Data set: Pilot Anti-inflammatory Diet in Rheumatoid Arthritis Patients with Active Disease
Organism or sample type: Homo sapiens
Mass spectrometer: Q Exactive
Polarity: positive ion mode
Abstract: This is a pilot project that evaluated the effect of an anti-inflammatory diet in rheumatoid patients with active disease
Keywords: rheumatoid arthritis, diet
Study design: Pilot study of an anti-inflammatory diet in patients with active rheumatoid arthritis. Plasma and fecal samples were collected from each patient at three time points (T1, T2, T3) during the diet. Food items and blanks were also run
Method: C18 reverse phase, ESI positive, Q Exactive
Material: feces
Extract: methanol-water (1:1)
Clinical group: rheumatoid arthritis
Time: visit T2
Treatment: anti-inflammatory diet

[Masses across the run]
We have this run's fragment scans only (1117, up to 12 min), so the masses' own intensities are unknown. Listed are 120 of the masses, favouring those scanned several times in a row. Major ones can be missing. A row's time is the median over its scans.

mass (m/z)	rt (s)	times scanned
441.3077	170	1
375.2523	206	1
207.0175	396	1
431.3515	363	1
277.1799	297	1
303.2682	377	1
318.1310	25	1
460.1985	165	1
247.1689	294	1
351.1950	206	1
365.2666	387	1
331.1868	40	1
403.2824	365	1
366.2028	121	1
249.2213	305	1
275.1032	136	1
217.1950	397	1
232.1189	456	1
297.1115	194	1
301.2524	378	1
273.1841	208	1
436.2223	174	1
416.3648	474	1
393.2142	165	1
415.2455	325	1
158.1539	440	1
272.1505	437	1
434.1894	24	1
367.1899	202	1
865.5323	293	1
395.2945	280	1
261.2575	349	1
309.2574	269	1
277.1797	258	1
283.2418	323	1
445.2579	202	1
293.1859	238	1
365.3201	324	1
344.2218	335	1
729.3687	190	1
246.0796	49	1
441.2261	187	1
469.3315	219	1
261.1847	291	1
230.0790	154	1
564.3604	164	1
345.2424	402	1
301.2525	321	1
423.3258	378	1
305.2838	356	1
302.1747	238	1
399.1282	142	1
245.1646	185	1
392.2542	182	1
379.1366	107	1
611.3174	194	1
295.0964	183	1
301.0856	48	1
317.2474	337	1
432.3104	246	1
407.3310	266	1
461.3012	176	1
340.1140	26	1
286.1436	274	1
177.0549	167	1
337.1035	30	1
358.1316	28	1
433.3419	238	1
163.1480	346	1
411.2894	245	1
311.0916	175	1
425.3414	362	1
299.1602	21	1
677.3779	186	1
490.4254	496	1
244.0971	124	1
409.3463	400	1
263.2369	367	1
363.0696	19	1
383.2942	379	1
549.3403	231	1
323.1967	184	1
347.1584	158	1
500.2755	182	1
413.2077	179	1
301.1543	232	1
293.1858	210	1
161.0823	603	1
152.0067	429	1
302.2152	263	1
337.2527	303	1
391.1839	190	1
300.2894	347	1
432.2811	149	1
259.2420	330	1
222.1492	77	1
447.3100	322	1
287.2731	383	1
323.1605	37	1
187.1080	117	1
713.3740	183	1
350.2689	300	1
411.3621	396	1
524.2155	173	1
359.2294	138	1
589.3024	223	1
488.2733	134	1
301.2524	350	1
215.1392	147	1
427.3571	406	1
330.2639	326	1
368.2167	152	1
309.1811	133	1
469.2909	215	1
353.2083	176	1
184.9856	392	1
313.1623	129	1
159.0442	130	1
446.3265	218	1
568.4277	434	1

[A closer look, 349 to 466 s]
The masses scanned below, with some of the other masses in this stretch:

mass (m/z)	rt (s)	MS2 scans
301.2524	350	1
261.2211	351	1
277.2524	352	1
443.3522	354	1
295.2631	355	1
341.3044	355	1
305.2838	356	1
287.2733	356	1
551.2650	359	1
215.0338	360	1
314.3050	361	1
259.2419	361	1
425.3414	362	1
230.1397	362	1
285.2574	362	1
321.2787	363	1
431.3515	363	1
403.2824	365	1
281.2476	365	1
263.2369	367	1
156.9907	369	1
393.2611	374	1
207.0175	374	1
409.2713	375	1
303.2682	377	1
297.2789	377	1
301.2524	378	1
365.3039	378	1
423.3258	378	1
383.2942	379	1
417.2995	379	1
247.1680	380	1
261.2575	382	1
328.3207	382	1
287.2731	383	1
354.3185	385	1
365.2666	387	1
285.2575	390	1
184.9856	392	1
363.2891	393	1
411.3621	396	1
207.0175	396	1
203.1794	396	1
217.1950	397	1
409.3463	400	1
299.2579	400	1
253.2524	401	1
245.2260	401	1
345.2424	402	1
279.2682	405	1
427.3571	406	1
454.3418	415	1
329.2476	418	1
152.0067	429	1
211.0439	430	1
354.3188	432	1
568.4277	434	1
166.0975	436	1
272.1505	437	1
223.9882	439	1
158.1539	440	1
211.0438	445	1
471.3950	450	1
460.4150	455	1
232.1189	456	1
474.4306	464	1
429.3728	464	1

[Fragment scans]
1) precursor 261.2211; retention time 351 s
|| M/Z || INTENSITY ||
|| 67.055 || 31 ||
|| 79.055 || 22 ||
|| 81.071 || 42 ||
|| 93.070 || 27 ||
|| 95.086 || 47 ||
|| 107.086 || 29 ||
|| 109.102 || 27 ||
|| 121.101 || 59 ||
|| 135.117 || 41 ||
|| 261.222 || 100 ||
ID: Composition C18H29O+; not identified further. Estimated probability 1.00. Class: Fatty Acyls.
Fragment ions: 261.222 C18H29O+ (precursor); 135.117 C10H15+ (loss of C8H14O); 121.101 C9H13+ (loss of C9H16O); 109.102 C8H13+ (loss of C10H16O); 107.086 C8H11+ (loss of C10H18O); 95.086 C7H11+ (loss of C11H18O); 93.070 C7H9+ (loss of C11H20O); 81.071 C6H9+ (loss of C12H20O); 79.055 C6H7+ (loss of C12H22O); 67.055 C5H7+ (loss of C13H22O)

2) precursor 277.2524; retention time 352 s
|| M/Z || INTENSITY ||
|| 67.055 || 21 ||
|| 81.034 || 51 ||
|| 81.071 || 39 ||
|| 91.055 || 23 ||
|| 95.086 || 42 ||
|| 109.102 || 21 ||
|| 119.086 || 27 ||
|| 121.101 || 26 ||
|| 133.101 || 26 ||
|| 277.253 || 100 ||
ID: Composition C19H33O+; not identified further. Estimated probability 0.99.
Fragment ions: 277.253 C19H33O+ (precursor); 133.101 C10H13+ (loss of C9H20O); 121.101 C9H13+ (loss of C10H20O); 119.086 C9H11+ (loss of C10H22O); 109.102 C8H13+ (loss of C11H20O); 95.086 C7H11+ (loss of C12H22O); 91.055 C7H7+ (loss of C12H26O); 81.071 C6H9+ (loss of C13H24O); 81.034 C5H5O+ (loss of C14H28); 67.055 C5H7+

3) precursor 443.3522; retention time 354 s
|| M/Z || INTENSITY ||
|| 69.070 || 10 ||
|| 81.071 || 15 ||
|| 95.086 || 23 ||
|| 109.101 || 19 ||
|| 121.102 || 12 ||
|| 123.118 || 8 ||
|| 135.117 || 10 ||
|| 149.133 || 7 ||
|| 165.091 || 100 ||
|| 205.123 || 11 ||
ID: Composition C29H47O3+; not identified further. Estimated probability 1.00. Class: Prenol lipids.
Ranked candidates: 0.09 13'-carboxy-alpha-tocopherol, Cc1c(C)c2c(c(C)c1O)CCC(C)(CCCC(C)CCCC(C)CCCC(C)C(=O)O)O2 as [M+H-H2O]+; 0.03 CC(C=O)=CCCC(C)CCCC(C)CCCC1(C)CCc2c(C)c(O)c(C)c(C)c2O1 as [M+H]+ (in silico); 0.88 not listed
Fragment ions: 205.123 C13H17O2+; 165.091 C10H13O2+; 149.133 C11H17+; 135.117 C10H15+; 123.118 C9H15+; 121.102 C9H13+; 109.101 C8H13+; 95.086 C7H11+; 81.071 C6H9+; 69.070 C5H9+

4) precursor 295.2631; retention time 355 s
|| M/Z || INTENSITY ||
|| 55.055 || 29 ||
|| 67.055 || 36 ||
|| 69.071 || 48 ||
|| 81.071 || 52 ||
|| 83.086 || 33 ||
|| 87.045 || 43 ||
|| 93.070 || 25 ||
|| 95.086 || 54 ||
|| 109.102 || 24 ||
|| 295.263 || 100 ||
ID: Composition C19H35O2+; not identified further. Estimated probability 0.99.
Fragment ions: 295.263 C19H35O2+ (precursor); 109.102 C8H13+ (loss of C11H22O2); 95.086 C7H11+; 93.070 C7H9+; 87.045 C4H7O2+; 83.086 C6H11+; 81.071 C6H9+; 69.071 C5H9+; 67.055 C5H7+; 55.055 C4H7+

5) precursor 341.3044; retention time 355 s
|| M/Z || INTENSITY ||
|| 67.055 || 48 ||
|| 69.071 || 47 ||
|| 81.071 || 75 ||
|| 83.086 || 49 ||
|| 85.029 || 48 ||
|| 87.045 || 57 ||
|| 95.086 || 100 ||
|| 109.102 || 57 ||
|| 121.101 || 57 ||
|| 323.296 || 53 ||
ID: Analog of FA 22:1; mass difference +1.9793, +O -CH2. 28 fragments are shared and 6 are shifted. So [M+H]+ of C21H40O3. The scaffold is a hypothesis.
Fragment ions: 323.296 C21H39O2+ (loss of H2O); 121.101 C9H13+; 109.102 C8H13+; 95.086 C7H11+; 87.045 C4H7O2+; 85.029 C4H5O2+; 83.086 C6H11+; 81.071 C6H9+; 69.071 C5H9+; 67.055 C5H7+

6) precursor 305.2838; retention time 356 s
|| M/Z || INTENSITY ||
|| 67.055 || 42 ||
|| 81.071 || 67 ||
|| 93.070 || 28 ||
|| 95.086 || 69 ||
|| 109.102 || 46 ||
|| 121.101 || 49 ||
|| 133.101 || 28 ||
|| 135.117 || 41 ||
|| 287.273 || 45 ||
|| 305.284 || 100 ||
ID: Elutes with scan 5, and the two masses fit one molecule, C21H40O3, as [M+H]+ there and [M+H-2H2O]+ here. So this ion is probably C21H37O+.
Fragment ions: 305.284 C21H37O+ (precursor); 287.273 C21H35+ (loss of H2O); 135.117 C10H15+ (loss of C11H22O); 133.101 C10H13+ (loss of C11H24O); 121.101 C9H13+ (loss of C12H24O); 109.102 C8H13+ (loss of C13H24O); 95.086 C7H11+; 93.070 C7H9+; 81.071 C6H9+; 67.055 C5H7+

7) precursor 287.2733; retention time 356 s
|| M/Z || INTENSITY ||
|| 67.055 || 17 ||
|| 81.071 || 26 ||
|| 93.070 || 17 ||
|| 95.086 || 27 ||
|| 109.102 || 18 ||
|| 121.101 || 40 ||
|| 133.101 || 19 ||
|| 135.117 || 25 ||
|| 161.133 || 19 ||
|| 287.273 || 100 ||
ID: Composition C21H35+; not identified further. Estimated probability 0.99.
Fragment ions: 287.273 C21H35+ (precursor); 161.133 C12H17+ (loss of C9H18); 135.117 C10H15+ (loss of C11H20); 133.101 C10H13+ (loss of C11H22); 121.101 C9H13+ (loss of C12H22); 109.102 C8H13+ (loss of C13H22); 95.086 C7H11+ (loss of C14H24); 93.070 C7H9+ (loss of C14H26); 81.071 C6H9+; 67.055 C5H7+

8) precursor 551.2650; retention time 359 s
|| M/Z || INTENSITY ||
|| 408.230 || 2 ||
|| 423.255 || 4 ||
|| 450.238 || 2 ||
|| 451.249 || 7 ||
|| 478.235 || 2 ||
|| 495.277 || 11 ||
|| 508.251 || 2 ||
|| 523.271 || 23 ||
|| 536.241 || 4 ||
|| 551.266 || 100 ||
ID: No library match. Formula candidates: C27H44NaO8S+ 0.16. Precursor loses CO to 523.271.

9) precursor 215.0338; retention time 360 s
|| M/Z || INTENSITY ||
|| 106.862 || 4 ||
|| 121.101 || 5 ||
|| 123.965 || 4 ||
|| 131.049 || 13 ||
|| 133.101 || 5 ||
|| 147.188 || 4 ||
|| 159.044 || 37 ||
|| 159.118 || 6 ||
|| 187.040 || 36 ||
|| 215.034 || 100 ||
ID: Likely formula C12H6O4 ([M+H]+, ion C12H7O4+). Estimated probability 0.91.
Ranked candidates for C12H6O4 [M+H]+: 0.34 pyrano[3,2-h]chromene-2,9-dione, O=c1ccc2ccc3ccc(=O)oc3c2o1; 0.09 7-oxofuro[3,2-g]chromene-2-carbaldehyde, O=Cc1cc2cc3ccc(=O)oc3cc2o1; 0.08 4,7-dihydroxyacenaphthylene-1,2-dione, O=C1C(=O)c2cc(O)cc3cc(O)cc1c23; 0.07 3-(5-oxofuran-2-ylidene)-1-benzofuran-2-one, O=C1C=CC(=C2C(=O)Oc3ccccc32)O1; 0.04 3,7-dimethylidenefuro[2,3-f][1]benzofuran-2,6-dione, C=C1C(=O)Oc2cc3c(cc21)OC(=O)C3=C; 0.38 not listed
Fragment ions: 215.034 C12H7O4+ (precursor); 187.040 C11H7O3+ (loss of CO); 159.044 C10H7O2+ (loss of C2O2); 131.049 C9H7O+ (loss of C3O3)

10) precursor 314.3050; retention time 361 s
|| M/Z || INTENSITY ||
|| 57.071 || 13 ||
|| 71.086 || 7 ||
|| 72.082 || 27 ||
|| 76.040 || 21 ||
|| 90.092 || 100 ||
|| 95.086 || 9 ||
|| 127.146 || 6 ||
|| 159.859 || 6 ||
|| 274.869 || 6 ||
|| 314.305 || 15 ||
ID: Likely formula C19H39NO2 ([M+H]+, ion C19H40NO2+). Estimated probability 0.96.
Ranked candidates for C19H39NO2 [M+H]+: 0.13 N-(1-hydroxybutan-2-yl)pentadecanamide, CCCCCCCCCCCCCCC(=O)NC(CC)CO; 0.87 not listed
Fragment ions: 314.305 C19H40NO2+ (precursor); 95.086 C7H11+; 90.092 C4H12NO+; 76.040 C2H6NO2+; 72.082 C4H10N+; 71.086 C5H11+; 57.071 C4H9+

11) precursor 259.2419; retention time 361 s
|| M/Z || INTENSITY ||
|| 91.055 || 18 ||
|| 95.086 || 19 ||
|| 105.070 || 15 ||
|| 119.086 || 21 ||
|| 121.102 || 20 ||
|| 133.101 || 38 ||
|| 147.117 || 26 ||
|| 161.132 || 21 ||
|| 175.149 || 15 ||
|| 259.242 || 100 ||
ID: Composition C19H31+; not identified further. Estimated probability 0.95.
Fragment ions: 259.242 C19H31+ (precursor); 175.149 C13H19+ (loss of C6H12); 161.132 C12H17+ (loss of C7H14); 147.117 C11H15+ (loss of C8H16); 133.101 C10H13+ (loss of C9H18); 121.102 C9H13+ (loss of C10H18); 119.086 C9H11+ (loss of C10H20); 105.070 C8H9+ (loss of C11H22); 95.086 C7H11+ (loss of C12H20); 91.055 C7H7+ (loss of C12H24)

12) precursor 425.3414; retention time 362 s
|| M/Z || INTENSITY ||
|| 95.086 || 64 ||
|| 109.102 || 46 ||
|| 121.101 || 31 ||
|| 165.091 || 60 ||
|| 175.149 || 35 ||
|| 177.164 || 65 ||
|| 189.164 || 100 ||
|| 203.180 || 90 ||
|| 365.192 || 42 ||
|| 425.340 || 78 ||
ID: Composition C29H45O2+; not identified further. Estimated probability 1.00. Class: Prenol lipids.
Fragment ions: 425.340 C29H45O2+ (precursor); 203.180 C15H23+; 189.164 C14H21+; 177.164 C13H21+; 175.149 C13H19+; 165.091 C10H13O2+; 121.101 C9H13+; 109.102 C8H13+; 95.086 C7H11+

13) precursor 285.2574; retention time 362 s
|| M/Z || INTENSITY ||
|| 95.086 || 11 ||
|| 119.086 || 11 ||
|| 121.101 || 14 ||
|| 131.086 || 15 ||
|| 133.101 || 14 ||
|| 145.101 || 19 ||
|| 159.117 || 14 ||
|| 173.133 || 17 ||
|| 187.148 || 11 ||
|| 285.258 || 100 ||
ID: Composition C21H33+; not identified further. Estimated probability 1.00.
Fragment ions: 285.258 C21H33+ (precursor); 187.148 C14H19+ (loss of C7H14); 173.133 C13H17+ (loss of C8H16); 159.117 C12H15+ (loss of C9H18); 145.101 C11H13+ (loss of C10H20); 133.101 C10H13+ (loss of C11H20); 131.086 C10H11+ (loss of C11H22); 121.101 C9H13+ (loss of C12H20); 119.086 C9H11+ (loss of C12H22); 95.086 C7H11+ (loss of C14H22)

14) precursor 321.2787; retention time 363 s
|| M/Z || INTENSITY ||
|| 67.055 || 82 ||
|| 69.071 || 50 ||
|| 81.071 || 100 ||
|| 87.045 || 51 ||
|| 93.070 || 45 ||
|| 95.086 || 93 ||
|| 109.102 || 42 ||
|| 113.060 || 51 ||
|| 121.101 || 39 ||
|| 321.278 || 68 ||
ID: Composition C21H37O2+; not identified further. Estimated probability 1.00.
Fragment ions: 321.278 C21H37O2+ (precursor); 121.101 C9H13+; 113.060 C6H9O2+; 109.102 C8H13+; 95.086 C7H11+; 93.070 C7H9+; 87.045 C4H7O2+; 81.071 C6H9+; 69.071 C5H9+; 67.055 C5H7+

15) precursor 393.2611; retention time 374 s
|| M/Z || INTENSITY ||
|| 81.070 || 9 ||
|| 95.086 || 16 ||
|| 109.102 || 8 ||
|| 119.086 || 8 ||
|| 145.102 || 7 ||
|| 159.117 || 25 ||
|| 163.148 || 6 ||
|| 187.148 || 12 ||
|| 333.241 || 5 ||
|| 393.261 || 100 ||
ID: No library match. Formula candidates: C27H37S+ 0.13; C21H38NaO5+ 0.12. Precursor loses C2H4O2 to 333.241. Low-mass fragments fit 163.148 C12H19+, 159.117 C12H15+, 145.102 C11H13+, 119.086 C9H11+, 109.102 C8H13+, 95.086 C7H11+, 81.070 C6H9+.

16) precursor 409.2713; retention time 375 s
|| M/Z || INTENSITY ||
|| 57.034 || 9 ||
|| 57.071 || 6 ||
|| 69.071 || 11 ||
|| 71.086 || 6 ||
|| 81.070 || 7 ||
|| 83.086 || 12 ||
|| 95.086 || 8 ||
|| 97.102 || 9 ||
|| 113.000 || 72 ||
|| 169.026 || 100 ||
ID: Likely formula C20H41O6P ([M+H]+, ion C20H42O6P+). Estimated probability 0.90.
Ranked candidates for C20H41O6P [M+H]+: 0.19 CCCCCCCCCCCCCCCC1OCC(COP(=O)(O)OC)O1 (in silico); 0.81 not listed
Fragment ions: 169.026 C4H10O5P+; 113.000 CH6O4P+; 97.102 C7H13+; 95.086 C7H11+; 83.086 C6H11+; 81.070 C6H9+; 71.086 C5H11+; 69.071 C5H9+; 57.071 C4H9+; 57.034 C3H5O+

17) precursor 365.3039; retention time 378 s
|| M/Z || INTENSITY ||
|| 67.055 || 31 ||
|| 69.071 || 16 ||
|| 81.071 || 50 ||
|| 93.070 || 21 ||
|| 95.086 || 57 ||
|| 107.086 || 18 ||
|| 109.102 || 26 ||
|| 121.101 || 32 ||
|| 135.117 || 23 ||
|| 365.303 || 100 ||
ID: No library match. Formula candidates: C23H41O3+ 0.46. Low-mass fragments fit 135.117 C10H15+, 121.101 C9H13+, 109.102 C8H13+, 107.086 C8H11+, 95.086 C7H11+, 93.070 C7H9+, 81.071 C6H9+, 69.071 C5H9+, 67.055 C5H7+.

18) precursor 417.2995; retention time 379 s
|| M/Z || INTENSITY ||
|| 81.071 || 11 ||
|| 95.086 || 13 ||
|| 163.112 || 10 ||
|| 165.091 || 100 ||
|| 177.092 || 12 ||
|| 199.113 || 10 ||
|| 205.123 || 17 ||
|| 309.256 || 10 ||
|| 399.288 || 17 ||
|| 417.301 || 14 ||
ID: Likely formula C26H40O4 ([M+H]+, ion C26H41O4+). Estimated probability 0.84. Class: Prenol lipids.
Ranked candidates for C26H40O4 [M+H]+: 0.08 CC(=CCCCCC(C)C(=O)O)CCCC1(C)CCc2c(C)c(O)c(C)c(C)c2O1; 0.05 CC(=CCCC(C)CCCC1(C)CCc2c(C)c(O)c(C)c(C)c2O1)CCC(=O)O (in silico); 0.87 not listed
Fragment ions: 417.301 C26H41O4+ (precursor); 205.123 C13H17O2+; 199.113 C14H15O+; 177.092 C11H13O2+; 165.091 C10H13O2+; 163.112 C11H15O+; 95.086 C7H11+; 81.071 C6H9+

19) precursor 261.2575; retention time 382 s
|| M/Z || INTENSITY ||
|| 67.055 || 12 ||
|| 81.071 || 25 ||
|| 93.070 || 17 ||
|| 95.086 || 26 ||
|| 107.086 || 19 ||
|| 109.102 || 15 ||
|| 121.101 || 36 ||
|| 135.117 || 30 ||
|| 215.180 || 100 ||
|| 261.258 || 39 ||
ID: Composition C19H33+; not identified further. Estimated probability 1.00.
Fragment ions: 261.258 C19H33+ (precursor); 135.117 C10H15+ (loss of C9H18); 121.101 C9H13+ (loss of C10H20); 109.102 C8H13+ (loss of C11H20); 107.086 C8H11+ (loss of C11H22); 95.086 C7H11+ (loss of C12H22); 93.070 C7H9+ (loss of C12H24); 81.071 C6H9+ (loss of C13H24); 67.055 C5H7+ (loss of C14H26)

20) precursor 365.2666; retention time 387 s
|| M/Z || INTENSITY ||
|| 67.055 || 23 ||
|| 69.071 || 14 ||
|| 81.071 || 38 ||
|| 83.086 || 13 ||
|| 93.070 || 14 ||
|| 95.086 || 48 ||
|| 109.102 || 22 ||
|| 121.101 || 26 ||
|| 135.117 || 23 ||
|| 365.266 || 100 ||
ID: Likely formula C20H38O4 ([M+Na]+, ion C20H38NaO4+). Estimated probability 0.90. Class: Fatty Acyls.
Ranked candidates for C20H38O4 [M+Na]+: 0.14 12-acetyloxyoctadecanoic acid, CCCCCCC(CCCCCCCCCCC(=O)O)OC(C)=O; 0.08 9-acetyloxyoctadecanoic acid, CCCCCCCCCC(CCCCCCCC(=O)O)OC(C)=O; 0.05 8-acetyloxyoctadecanoic acid, CCCCCCCCCCC(CCCCCCC(=O)O)OC(C)=O; 0.05 10-acetyloxyoctadecanoic acid, CCCCCCCCC(CCCCCCCCC(=O)O)OC(C)=O; 0.68 not listed
Fragment ions: 365.266 C20H38NaO4+ (precursor); 135.117 C10H15+; 121.101 C9H13+; 109.102 C8H13+; 95.086 C7H11+; 93.070 C7H9+; 83.086 C6H11+; 81.071 C6H9+; 69.071 C5H9+; 67.055 C5H7+

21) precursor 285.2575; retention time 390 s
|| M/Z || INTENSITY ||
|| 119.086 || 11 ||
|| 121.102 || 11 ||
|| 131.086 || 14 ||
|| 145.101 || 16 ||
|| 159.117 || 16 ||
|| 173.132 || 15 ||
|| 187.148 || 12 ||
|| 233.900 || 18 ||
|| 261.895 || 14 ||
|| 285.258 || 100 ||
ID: Composition C21H33+; not identified further. Estimated probability 1.00.
Fragment ions: 285.258 C21H33+ (precursor); 187.148 C14H19+ (loss of C7H14); 173.132 C13H17+ (loss of C8H16); 159.117 C12H15+ (loss of C9H18); 145.101 C11H13+ (loss of C10H20); 131.086 C10H11+ (loss of C11H22); 121.102 C9H13+ (loss of C12H20); 119.086 C9H11+ (loss of C12H22)

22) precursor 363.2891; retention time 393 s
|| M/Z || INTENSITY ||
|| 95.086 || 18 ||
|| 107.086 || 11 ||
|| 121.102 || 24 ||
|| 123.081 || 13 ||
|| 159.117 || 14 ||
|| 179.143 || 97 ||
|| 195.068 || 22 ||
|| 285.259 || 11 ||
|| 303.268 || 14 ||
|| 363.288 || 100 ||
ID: Tentative composition C23H39O3+. Estimated probability 0.64.
Fragment ions: 363.288 C23H39O3+ (precursor); 303.268 C21H35O+ (loss of C2H4O2); 285.259 C21H33+ (loss of C2H6O3); 179.143 C12H19O+ (loss of C11H20O2); 159.117 C12H15+; 123.081 C8H11O+; 121.102 C9H13+; 107.086 C8H11+; 95.086 C7H11+

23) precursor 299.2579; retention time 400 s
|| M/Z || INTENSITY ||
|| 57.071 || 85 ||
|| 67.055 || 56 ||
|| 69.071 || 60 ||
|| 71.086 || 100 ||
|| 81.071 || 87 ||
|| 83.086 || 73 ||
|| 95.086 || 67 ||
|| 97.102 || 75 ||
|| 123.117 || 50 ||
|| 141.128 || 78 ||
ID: Likely formula C18H34O3 ([M+H]+, ion C18H35O3+). Estimated probability 0.83. Class: Fatty Acyls.
Fragment ions: 141.128 C9H17O+ (loss of C9H18O2); 123.117 C9H15+ (loss of C9H20O3); 97.102 C7H13+; 95.086 C7H11+; 83.086 C6H11+; 81.071 C6H9+; 71.086 C5H11+; 69.071 C5H9+; 67.055 C5H7+; 57.071 C4H9+

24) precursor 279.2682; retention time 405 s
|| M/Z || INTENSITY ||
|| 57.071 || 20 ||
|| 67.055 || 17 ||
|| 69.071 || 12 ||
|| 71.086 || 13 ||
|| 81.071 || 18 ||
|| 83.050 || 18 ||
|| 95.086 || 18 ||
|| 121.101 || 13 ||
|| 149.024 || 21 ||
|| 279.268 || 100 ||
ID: Composition C19H35O+; not identified further. Estimated probability 0.99.
Ranked candidates for C19H34O [M+H]+: 0.07 nonadec-1-yn-4-one, C#CCC(=O)CCCCCCCCCCCCCCC; 0.05 C#CC(O)C=CCCCCCCCCCCCCCC (in silico); 0.88 not listed
Fragment ions: 279.268 C19H35O+ (precursor); 121.101 C9H13+ (loss of C10H22O); 95.086 C7H11+ (loss of C12H24O); 83.050 C5H7O+ (loss of C14H28); 81.071 C6H9+ (loss of C13H26O); 71.086 C5H11+; 69.071 C5H9+; 67.055 C5H7+; 57.071 C4H9+

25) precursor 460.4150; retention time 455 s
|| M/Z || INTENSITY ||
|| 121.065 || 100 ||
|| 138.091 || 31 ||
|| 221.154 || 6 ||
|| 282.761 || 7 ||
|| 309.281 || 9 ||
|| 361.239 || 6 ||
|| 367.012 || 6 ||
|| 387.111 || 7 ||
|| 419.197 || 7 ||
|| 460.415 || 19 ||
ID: [M+H]+ of C30H53NO2; a weak lead is N-Docosanoyltyramine, CCCCCCCCCCCCCCCCCCCCCC(=O)NCCc1ccc(O)cc1 or something close to it. Estimated probability 0.61.
Ranked candidates for C30H53NO2 [M+H]+: 0.44 N-Docosanoyltyramine, CCCCCCCCCCCCCCCCCCCCCC(=O)NCCc1ccc(O)cc1; 0.56 not listed
Fragment ions: 460.415 C30H54NO2+ (precursor); 309.281 C20H37O2+ (loss of C10H17N); 221.154 C14H21O2+; 138.091 C8H12NO+; 121.065 C8H9O+

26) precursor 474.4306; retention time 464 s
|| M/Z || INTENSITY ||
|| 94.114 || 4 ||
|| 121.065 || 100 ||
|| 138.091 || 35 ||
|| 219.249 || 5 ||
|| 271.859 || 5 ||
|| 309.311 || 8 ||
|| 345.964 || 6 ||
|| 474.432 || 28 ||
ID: [M+H]+ of C31H55NO2; a weak lead is CCCCCCCCCCCCCCCCCCCCCCC(=O)NCCc1ccc(O)cc1 or something close to it. This structure is predicted, not taken from a compound database. Estimated probability 0.51. Class: Phenols.
Fragment ions: 474.432 C31H56NO2+ (precursor); 138.091 C8H12NO+; 121.065 C8H9O+

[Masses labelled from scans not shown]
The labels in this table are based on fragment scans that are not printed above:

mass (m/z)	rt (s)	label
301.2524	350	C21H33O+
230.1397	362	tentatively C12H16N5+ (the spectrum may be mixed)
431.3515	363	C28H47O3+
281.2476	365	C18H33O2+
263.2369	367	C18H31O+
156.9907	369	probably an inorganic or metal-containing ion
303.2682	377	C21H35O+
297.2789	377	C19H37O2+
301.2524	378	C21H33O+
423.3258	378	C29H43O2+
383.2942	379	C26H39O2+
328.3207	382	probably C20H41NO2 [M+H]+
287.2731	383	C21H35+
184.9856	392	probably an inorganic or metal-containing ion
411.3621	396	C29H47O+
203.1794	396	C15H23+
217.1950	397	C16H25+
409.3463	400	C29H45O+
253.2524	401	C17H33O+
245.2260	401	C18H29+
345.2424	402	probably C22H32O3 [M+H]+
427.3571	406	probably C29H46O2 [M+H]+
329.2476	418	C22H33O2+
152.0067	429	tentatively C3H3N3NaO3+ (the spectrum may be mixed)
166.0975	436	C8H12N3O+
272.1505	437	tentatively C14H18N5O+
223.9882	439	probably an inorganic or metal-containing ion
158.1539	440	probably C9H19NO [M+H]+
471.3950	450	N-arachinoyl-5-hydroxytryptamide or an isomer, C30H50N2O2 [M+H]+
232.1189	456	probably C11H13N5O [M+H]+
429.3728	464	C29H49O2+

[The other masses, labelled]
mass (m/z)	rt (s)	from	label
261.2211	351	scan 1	C18H29O+
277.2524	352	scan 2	C19H33O+
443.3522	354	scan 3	C29H47O3+
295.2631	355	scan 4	C19H35O2+
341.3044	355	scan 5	probably C21H40O3 [M+H]+
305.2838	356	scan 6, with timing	probably [M+H-2H2O]+ of the molecule that gives 341.3044 (C21H40O3)
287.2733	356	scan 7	C21H35+
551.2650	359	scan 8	not assigned
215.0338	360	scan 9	probably C12H6O4 [M+H]+
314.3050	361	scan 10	probably C19H39NO2 [M+H]+
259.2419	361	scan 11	C19H31+
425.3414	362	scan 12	C29H45O2+
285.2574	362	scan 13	C21H33+
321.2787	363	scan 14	C21H37O2+
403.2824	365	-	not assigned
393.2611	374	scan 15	not assigned
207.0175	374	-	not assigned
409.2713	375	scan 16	probably C20H41O6P [M+H]+
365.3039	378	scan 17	not assigned
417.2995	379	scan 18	probably C26H40O4 [M+H]+
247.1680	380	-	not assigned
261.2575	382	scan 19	C19H33+
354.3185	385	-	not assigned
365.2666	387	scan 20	probably C20H38O4 [M+Na]+
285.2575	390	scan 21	C21H33+
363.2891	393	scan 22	tentatively C23H39O3+
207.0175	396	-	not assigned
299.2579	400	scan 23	probably C18H34O3 [M+H]+
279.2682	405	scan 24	C19H35O+
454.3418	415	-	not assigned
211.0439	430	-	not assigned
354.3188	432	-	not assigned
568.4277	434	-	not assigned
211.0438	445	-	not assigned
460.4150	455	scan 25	tentatively N-Docosanoyltyramine or an isomer, C30H53NO2 [M+H]+
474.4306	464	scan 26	tentatively CCCCCCCCCCCCCCCCCCCCCCC(=O)NCCc1ccc(O)cc1 or an isomer, C31H55NO2 [M+H]+

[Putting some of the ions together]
- At 355 s, 2 masses probably come from one molecule, C21H40O3: 341.3044 [M+H]+ and 305.2838 [M+H-2H2O]+.